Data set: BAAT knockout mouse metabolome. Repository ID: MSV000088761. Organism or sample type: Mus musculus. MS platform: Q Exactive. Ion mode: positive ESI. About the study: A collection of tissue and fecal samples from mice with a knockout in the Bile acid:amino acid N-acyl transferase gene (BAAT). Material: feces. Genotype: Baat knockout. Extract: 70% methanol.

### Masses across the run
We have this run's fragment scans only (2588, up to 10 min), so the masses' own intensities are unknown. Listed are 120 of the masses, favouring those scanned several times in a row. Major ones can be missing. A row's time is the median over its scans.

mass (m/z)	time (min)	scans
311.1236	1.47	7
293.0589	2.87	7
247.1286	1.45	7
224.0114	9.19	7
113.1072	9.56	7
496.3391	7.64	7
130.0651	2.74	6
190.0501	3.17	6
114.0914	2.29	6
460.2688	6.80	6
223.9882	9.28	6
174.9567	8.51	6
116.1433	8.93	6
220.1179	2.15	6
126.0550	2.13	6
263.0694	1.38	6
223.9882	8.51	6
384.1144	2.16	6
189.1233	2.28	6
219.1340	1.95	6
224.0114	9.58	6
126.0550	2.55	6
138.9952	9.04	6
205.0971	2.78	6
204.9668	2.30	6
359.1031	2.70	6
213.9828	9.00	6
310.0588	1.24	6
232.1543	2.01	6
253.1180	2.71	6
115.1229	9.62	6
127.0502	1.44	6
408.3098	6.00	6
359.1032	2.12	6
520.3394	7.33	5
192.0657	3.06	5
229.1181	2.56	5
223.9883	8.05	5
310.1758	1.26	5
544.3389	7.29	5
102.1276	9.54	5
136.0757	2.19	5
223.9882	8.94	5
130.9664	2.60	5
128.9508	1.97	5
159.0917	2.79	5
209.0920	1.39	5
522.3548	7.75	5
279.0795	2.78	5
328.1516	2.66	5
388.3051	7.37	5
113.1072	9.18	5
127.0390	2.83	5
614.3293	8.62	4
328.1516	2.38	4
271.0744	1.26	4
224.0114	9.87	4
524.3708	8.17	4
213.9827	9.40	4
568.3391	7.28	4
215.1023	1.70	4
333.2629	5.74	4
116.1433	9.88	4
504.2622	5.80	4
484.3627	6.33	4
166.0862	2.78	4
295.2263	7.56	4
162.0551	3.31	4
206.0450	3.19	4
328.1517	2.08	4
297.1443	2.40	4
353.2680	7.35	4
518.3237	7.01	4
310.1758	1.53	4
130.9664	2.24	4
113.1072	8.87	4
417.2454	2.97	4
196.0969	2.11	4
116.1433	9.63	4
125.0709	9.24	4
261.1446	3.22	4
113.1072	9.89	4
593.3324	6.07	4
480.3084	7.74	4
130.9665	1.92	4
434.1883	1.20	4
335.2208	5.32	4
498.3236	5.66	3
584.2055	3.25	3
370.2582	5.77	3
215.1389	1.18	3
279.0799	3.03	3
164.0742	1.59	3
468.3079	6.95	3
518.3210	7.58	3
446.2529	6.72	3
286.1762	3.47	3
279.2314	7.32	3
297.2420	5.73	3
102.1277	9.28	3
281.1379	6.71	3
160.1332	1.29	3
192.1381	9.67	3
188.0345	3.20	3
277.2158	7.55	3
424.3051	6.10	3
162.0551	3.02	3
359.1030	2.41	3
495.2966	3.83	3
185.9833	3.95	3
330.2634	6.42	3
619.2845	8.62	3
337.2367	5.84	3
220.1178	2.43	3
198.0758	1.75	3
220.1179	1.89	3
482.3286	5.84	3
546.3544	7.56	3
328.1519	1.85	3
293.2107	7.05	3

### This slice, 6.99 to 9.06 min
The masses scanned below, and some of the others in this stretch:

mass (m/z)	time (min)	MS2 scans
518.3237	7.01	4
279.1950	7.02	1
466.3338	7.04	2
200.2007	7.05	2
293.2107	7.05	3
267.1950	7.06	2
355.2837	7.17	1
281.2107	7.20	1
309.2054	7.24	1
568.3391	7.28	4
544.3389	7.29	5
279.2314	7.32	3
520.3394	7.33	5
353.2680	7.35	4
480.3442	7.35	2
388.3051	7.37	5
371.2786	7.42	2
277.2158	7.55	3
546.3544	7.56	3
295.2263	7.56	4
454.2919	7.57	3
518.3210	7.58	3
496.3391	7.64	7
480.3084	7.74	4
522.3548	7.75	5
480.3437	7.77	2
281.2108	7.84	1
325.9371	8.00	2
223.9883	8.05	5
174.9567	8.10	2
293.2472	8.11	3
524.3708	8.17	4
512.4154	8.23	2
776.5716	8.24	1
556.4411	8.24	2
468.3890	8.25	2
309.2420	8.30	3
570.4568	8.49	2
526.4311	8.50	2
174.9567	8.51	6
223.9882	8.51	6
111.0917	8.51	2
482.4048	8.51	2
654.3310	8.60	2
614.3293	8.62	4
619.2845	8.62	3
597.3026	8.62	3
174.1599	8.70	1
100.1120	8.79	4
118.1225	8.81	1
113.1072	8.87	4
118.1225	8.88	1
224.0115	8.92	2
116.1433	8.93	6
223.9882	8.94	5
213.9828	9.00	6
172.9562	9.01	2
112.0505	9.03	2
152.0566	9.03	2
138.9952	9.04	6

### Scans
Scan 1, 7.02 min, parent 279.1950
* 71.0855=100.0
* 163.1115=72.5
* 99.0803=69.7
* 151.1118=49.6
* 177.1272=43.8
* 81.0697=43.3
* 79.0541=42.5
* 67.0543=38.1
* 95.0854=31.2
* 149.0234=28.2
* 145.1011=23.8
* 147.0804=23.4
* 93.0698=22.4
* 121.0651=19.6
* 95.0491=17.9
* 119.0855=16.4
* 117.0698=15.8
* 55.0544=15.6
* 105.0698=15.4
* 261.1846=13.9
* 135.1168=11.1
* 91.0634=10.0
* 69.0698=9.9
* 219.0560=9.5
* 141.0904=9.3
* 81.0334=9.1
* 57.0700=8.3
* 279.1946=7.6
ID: Fragment formulas: 163.1115 C11H15O+, 71.0855 C5H11+. Composition C17H27O3+; not identified further. Confidence 1.00.

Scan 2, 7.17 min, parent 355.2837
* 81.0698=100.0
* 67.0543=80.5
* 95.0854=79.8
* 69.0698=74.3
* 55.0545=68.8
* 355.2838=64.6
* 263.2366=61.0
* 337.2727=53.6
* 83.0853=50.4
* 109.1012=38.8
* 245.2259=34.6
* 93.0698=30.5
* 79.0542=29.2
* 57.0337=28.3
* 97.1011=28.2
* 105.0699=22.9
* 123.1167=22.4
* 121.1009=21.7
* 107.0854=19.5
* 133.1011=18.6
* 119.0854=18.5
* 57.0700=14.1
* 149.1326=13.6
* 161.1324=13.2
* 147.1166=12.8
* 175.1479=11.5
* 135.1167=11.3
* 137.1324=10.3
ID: Ion C21H39O4+, likely [M+H]+ of C21H38O4; structure open. Confidence 0.95.

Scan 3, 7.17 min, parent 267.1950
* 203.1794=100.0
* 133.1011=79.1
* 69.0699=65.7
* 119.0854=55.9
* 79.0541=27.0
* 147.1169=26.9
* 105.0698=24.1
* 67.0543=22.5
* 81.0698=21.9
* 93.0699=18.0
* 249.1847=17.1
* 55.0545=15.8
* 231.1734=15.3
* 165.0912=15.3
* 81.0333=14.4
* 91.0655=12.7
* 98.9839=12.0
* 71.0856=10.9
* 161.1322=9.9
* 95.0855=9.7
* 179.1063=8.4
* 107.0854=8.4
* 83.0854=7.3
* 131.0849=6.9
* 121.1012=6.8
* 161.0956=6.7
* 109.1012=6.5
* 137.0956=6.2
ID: Assigned ions: 203.1794 C15H23+, 147.1169 C11H15+, 133.1011 C10H13+, 119.0854 C9H11+, 79.0541 C6H7+, 69.0699 C5H9+. Composition C16H27O3+; not identified further. Confidence 0.99.

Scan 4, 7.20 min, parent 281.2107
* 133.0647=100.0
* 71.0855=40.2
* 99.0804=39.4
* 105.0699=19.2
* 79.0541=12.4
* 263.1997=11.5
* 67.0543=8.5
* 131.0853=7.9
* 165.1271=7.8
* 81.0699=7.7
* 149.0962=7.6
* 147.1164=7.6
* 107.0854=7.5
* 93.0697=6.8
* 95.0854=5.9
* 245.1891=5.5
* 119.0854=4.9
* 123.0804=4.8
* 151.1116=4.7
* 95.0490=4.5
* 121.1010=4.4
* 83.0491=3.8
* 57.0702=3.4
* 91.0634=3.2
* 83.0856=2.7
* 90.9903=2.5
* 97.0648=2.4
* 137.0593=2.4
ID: Composition C17H29O3+; not identified further. Confidence 0.98.

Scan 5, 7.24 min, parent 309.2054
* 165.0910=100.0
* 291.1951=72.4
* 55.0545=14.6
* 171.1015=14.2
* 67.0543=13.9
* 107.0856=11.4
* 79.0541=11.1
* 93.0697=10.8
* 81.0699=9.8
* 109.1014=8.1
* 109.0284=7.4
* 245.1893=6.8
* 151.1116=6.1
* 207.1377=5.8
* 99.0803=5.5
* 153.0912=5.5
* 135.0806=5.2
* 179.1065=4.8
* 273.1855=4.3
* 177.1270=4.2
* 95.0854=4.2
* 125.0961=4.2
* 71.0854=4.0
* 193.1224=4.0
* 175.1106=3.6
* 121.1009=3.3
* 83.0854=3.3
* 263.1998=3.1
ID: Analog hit: FA 18:4;O | [M+H]+ | delta +15.9949 | +O. So [M+H]+ of C18H28O4. The scaffold is a hypothesis.

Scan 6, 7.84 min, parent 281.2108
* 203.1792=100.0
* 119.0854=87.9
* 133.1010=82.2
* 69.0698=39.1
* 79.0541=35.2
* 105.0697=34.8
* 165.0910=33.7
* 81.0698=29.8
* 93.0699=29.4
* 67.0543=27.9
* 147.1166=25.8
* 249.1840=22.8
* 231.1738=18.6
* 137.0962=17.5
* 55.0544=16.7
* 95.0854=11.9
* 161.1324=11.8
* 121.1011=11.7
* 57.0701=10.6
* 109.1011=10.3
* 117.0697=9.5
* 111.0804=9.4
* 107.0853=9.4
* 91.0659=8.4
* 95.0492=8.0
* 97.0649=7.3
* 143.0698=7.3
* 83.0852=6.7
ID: Composition C17H29O3+; not identified further. Confidence 0.99.

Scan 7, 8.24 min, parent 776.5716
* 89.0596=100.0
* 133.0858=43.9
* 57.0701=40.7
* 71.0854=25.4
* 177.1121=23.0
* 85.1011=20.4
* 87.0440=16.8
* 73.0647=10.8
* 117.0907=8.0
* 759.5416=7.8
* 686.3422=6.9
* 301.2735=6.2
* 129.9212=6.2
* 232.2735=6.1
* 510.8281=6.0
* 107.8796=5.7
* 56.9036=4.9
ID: Ion C38H82NO14+, likely [M+NH4]+ of C38H78O14; structure open. Confidence 0.91. Class: Organooxygen compounds.
Possible structures for C38H78O14 [M+NH4]+ (probability): CCCCCCCCCCCCOCCOCCOCCOCCOCCOCCOCCOCCOCCOCCOCCOCCOCCO (47%); something else (53%)

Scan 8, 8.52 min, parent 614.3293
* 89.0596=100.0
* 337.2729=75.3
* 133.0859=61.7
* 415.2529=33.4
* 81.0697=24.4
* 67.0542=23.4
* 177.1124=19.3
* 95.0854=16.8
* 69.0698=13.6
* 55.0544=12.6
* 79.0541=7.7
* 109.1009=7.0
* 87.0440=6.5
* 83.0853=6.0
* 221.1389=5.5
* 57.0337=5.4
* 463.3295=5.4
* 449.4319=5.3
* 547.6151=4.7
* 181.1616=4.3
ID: Composition C27H53NO12P+; not identified further. This ion alone may not settle the call. Confidence 0.92.

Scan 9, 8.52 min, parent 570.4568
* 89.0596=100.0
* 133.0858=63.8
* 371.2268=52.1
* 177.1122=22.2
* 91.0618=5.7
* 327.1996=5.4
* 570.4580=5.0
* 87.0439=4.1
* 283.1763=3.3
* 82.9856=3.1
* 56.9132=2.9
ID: Ion C29H64NO9+, likely [M+NH4]+ of C29H60O9; structure open. Confidence 0.95.
Possible structures for C29H60O9 [M+NH4]+ (probability): CCCCCCCCCCCC(C)OCCOCCOCCOCCOCCOCCOCCOCCO (26%); CCCCCCCCCCCCCOCCOCCOCCOCCOCCOCCOCCOCCO (14%); CCCCCCCCCCC(CC)OCCOCCOCCOCCOCCOCCOCCOCCO (in silico) (4%); CCCCCCC(CCCCCC)OCCOCCOCCOCCOCCOCCOCCOCCO (in silico) (3%); something else (53%)

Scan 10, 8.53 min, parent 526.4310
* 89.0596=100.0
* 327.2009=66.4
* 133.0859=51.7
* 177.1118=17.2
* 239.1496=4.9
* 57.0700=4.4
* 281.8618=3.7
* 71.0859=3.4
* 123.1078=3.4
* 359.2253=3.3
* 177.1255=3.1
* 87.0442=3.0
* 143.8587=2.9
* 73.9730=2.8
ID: Ion C27H60NO8+, likely [M+NH4]+ of C27H56O8; structure open. Confidence 0.98.
Possible structures for C27H56O8 [M+NH4]+ (probability): CCCCCCCCCCCCCOCCOCCOCCOCCOCCOCCOCCO (19%); CCCCCCCCCCCC(C)OCCOCCOCCOCCOCCOCCOCCO (in silico) (10%); something else (71%)

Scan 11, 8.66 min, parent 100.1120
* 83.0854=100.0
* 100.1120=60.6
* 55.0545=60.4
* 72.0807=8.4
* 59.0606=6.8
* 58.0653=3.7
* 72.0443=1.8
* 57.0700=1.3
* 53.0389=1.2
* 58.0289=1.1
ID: Composition C6H14N+; not identified further. Confidence 1.00.

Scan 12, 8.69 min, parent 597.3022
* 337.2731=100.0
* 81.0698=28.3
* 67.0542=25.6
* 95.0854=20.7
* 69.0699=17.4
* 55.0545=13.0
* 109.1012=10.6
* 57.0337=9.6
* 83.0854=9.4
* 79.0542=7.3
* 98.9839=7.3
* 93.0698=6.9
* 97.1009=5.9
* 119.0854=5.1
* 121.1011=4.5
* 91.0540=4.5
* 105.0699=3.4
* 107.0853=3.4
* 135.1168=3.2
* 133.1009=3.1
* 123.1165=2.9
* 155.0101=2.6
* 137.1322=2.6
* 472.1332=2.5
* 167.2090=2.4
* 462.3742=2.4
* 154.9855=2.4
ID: Tentatively the lipid LPI 18:2 (C27H49O12P, [M+H]+). Confidence 0.66.

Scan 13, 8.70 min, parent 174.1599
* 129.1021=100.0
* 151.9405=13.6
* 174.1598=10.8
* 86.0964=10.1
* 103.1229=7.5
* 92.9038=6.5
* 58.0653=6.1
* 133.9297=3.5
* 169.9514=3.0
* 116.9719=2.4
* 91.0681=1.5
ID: Assigned ions: 129.1021 C6H13N2O+, 103.1229 C5H15N2+, 86.0964 C5H12N+, 58.0653 C3H8N+. Composition C8H20N3O+; not identified further. Confidence 1.00.
Possible structures for C8H19N3O [M+H]+ (probability): 1-[3-(dimethylamino)propyl]-3-ethylurea, CCNC(=O)NCCCN(C)C (20%); something else (80%)

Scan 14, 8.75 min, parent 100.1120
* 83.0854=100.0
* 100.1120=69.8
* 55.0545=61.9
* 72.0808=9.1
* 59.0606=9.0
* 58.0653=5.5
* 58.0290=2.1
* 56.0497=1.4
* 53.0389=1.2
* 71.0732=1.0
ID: Fragment formulas: 83.0854 C6H11+, 72.0808 C4H10N+, 58.0653 C3H8N+, 55.0545 C4H7+. Composition C6H14N+; not identified further. May be an in-source fragment. Confidence 1.00.

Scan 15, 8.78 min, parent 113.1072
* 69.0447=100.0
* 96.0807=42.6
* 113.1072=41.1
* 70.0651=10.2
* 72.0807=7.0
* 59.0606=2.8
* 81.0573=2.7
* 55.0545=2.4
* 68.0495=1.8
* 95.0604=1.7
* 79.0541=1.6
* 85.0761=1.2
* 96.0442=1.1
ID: Assigned product ions: 96.0807 C6H10N+, 72.0807 C4H10N+, 70.0651 C4H8N+, 69.0447 C3H5N2+. Ion C6H13N2+, likely [M+H]+ of C6H12N2; structure open. Confidence 0.97.
Possible structures for C6H12N2 [M+H]+ (probability): 2,4,5-trimethyl-2,3-dihydro-1H-imidazole, CC1=C(C)NC(C)N1 (6%); 5,6-dimethyl-1,2,3,6-tetrahydropyrazine, CC1=NCCNC1C (6%); something else (88%)

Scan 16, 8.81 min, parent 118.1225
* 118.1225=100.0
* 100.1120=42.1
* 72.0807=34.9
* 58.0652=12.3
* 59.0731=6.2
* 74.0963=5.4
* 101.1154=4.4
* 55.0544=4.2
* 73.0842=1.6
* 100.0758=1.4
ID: Ion C6H16NO+, likely [M+H]+ of C6H15NO; structure open. Confidence 0.99.
Possible structures for C6H15NO [M+H]+ (probability): N,N-Diethylethanolamine, CCN(CC)CCO (38%); 3-(ethylamino)butan-2-ol, CCNC(C)C(C)O (7%); something else (55%)

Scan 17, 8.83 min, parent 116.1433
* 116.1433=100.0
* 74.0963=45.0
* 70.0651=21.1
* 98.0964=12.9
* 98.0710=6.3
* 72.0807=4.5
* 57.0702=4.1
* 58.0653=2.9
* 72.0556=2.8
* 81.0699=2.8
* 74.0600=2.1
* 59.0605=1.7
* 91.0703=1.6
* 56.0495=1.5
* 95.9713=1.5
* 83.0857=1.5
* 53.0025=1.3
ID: Ion C7H18N+, likely [M+H]+ of C7H17N; structure open. Confidence 0.95.
Possible structures for C7H17N [M+H]+ (probability): N,N-diethylpropan-2-amine, CCN(CC)C(C)C (10%); CCCN(CC)CC (6%); something else (84%)

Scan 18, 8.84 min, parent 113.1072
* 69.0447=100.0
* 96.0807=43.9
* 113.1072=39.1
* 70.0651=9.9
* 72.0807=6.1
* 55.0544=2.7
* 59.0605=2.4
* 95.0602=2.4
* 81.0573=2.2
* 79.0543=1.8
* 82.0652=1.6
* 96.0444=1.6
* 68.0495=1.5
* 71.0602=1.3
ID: Ion C6H13N2+, likely [M+H]+ of C6H12N2; structure open. Confidence 0.97.
Possible structures for C6H12N2 [M+H]+ (probability): 2,4,5-trimethyl-2,3-dihydro-1H-imidazole, CC1=C(C)NC(C)N1 (6%); 5,6-dimethyl-1,2,3,6-tetrahydropyrazine, CC1=NCCNC1C (6%); something else (88%)

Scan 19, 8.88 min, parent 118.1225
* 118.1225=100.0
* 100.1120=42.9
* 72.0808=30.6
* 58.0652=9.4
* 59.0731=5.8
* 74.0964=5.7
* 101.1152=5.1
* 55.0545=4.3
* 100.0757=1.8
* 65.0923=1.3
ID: Ion C6H16NO+, likely [M+H]+ of C6H15NO; structure open. Confidence 0.99.
Possible structures for C6H15NO [M+H]+ (probability): N,N-Diethylethanolamine, CCN(CC)CCO (38%); 3-(ethylamino)butan-2-ol, CCNC(C)C(C)O (7%); something else (55%)

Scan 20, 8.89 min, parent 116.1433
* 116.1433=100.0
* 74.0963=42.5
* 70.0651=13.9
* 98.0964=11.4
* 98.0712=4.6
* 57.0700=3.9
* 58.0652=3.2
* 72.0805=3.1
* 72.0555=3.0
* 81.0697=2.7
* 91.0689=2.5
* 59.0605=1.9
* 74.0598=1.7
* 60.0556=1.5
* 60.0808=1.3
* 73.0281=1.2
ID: Assigned product ions: 74.0963 C4H12N+, 57.0700 C4H9+. Ion C7H18N+, likely [M+H]+ of C7H17N; structure open. Confidence 0.95.
Possible structures for C7H17N [M+H]+ (probability): N,N-diethylpropan-2-amine, CCN(CC)C(C)C (10%); CCCN(CC)CC (6%); something else (84%)

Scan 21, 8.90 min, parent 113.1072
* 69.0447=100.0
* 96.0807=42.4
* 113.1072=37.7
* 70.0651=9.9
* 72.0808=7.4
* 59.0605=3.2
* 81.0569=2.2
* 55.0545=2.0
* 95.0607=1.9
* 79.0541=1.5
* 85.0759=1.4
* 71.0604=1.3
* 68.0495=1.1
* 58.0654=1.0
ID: Assigned product ions: 96.0807 C6H10N+, 69.0447 C3H5N2+. Ion C6H13N2+, likely [M+H]+ of C6H12N2; structure open. Confidence 0.97.
Possible structures for C6H12N2 [M+H]+ (probability): 2,4,5-trimethyl-2,3-dihydro-1H-imidazole, CC1=C(C)NC(C)N1 (6%); 5,6-dimethyl-1,2,3,6-tetrahydropyrazine, CC1=NCCNC1C (6%); something else (88%)

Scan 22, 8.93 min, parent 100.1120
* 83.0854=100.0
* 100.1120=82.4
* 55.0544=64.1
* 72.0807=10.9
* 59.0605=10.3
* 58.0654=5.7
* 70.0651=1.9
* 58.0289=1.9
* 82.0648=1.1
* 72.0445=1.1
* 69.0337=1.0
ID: Composition C6H14N+; not identified further. May be an in-source fragment. Confidence 1.00.

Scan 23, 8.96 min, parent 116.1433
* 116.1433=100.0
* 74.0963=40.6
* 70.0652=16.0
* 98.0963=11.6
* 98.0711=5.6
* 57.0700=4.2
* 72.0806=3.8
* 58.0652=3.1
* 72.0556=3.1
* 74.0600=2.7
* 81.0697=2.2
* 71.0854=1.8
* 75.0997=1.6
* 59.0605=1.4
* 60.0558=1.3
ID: Ion C7H18N+, likely [M+H]+ of C7H17N; structure open. Confidence 0.96.
Possible structures for C7H17N [M+H]+ (probability): N,N-diethylpropan-2-amine, CCN(CC)C(C)C (10%); CCCN(CC)CC (6%); something else (84%)

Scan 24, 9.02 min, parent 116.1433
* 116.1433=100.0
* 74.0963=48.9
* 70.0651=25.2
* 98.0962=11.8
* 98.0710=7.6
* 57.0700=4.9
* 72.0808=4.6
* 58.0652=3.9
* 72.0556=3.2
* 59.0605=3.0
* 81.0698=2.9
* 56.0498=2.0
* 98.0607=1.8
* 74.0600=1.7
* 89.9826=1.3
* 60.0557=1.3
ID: Fragments: 74.0963 C4H12N+, 72.0808 C4H10N+, 58.0652 C3H8N+, 57.0700 C4H9+. Ion C7H18N+, likely [M+H]+ of C7H17N; structure open. Confidence 0.95. Class: Organonitrogen compounds.
Possible structures for C7H17N [M+H]+ (probability): N,N-diethylpropan-2-amine, CCN(CC)C(C)C (10%); CCCN(CC)CC (6%); something else (84%)

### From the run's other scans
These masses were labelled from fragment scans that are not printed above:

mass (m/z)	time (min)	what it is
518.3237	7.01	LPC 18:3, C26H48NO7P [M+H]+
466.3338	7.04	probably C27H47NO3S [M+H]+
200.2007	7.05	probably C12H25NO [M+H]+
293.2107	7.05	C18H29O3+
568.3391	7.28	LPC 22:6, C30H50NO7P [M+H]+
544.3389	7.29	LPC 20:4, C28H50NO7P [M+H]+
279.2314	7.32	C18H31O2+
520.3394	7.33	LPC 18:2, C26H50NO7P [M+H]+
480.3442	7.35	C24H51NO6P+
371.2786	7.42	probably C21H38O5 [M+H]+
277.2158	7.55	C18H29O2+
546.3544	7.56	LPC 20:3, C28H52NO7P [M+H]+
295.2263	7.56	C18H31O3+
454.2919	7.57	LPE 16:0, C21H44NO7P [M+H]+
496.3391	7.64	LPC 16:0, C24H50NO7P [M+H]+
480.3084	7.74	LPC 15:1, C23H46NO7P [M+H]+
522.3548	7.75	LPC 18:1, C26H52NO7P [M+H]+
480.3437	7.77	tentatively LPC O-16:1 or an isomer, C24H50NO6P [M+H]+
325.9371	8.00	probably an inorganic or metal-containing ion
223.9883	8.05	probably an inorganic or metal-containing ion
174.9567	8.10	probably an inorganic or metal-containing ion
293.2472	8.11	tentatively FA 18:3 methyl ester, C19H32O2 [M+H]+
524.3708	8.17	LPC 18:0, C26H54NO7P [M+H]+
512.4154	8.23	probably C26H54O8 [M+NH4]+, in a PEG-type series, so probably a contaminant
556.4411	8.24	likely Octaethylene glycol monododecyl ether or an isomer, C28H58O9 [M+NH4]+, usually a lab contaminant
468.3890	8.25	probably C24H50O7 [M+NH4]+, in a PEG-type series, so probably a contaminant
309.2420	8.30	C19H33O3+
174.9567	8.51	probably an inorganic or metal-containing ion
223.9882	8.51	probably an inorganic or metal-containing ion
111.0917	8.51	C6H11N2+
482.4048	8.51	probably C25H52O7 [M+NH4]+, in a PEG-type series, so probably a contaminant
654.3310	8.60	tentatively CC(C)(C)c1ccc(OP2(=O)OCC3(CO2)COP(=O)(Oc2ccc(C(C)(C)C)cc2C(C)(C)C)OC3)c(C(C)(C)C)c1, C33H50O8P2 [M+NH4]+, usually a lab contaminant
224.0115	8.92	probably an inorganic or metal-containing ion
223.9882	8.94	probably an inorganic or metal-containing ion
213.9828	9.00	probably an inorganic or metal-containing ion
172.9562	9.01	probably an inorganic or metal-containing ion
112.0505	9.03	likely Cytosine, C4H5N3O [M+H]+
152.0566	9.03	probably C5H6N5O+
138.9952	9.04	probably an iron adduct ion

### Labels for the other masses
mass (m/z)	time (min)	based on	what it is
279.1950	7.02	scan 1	C17H27O3+
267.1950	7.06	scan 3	C16H27O3+
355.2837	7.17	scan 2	probably C21H38O4 [M+H]+
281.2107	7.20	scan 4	C17H29O3+
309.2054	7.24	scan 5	probably C18H28O4 [M+H]+
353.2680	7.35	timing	probably [M+H-H2O]+ of the molecule that gives 371.2786 (C21H38O5)
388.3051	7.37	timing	probably [M+NH4]+ of the molecule that gives 371.2786 (C21H38O5)
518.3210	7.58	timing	probably [M+Na]+ of the molecule that gives 496.3391 (LPC 16:0)
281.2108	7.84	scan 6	C17H29O3+
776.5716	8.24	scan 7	probably C38H78O14 [M+NH4]+, in a PEG-type series, so probably a contaminant
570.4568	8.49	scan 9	probably C29H60O9 [M+NH4]+, in a PEG-type series, so probably a contaminant
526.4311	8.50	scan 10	probably C27H56O8 [M+NH4]+, in a PEG-type series, so probably a contaminant
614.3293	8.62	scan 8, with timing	probably [M+NH4]+ of the molecule that gives 597.3026 (tentatively LPI 18:2)
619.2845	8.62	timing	probably [M+Na]+ of the molecule that gives 597.3026 (tentatively LPI 18:2)
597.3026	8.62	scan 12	tentatively LPI 18:2, C27H49O12P [M+H]+
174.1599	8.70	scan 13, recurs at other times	C8H20N3O+ (perhaps background, or a peak's tail)
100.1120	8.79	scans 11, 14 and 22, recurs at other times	C6H14N+ (perhaps background, or a peak's tail)
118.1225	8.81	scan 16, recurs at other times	probably C6H15NO [M+H]+ (perhaps background, or a peak's tail)
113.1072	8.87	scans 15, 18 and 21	probably C6H12N2 [M+H]+
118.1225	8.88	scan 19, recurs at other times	probably C6H15NO [M+H]+ (perhaps background, or a peak's tail)
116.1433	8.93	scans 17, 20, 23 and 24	probably C7H17N [M+H]+

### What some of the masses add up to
- At 7.42 min, 3 masses probably come from one molecule, C21H38O5: 371.2786 [M+H]+, 388.3051 [M+NH4]+ and 353.2680 [M+H-H2O]+.
- At 7.64 min, 2 masses probably come from one molecule, LPC 16:0 (C24H50NO7P): 496.3391 [M+H]+ and 518.3210 [M+Na]+.
- At 8.62 min, 3 masses probably come from one molecule, tentatively LPI 18:2 (C27H49O12P): 597.3026 [M+H]+, 619.2845 [M+Na]+ and 614.3293 [M+NH4]+.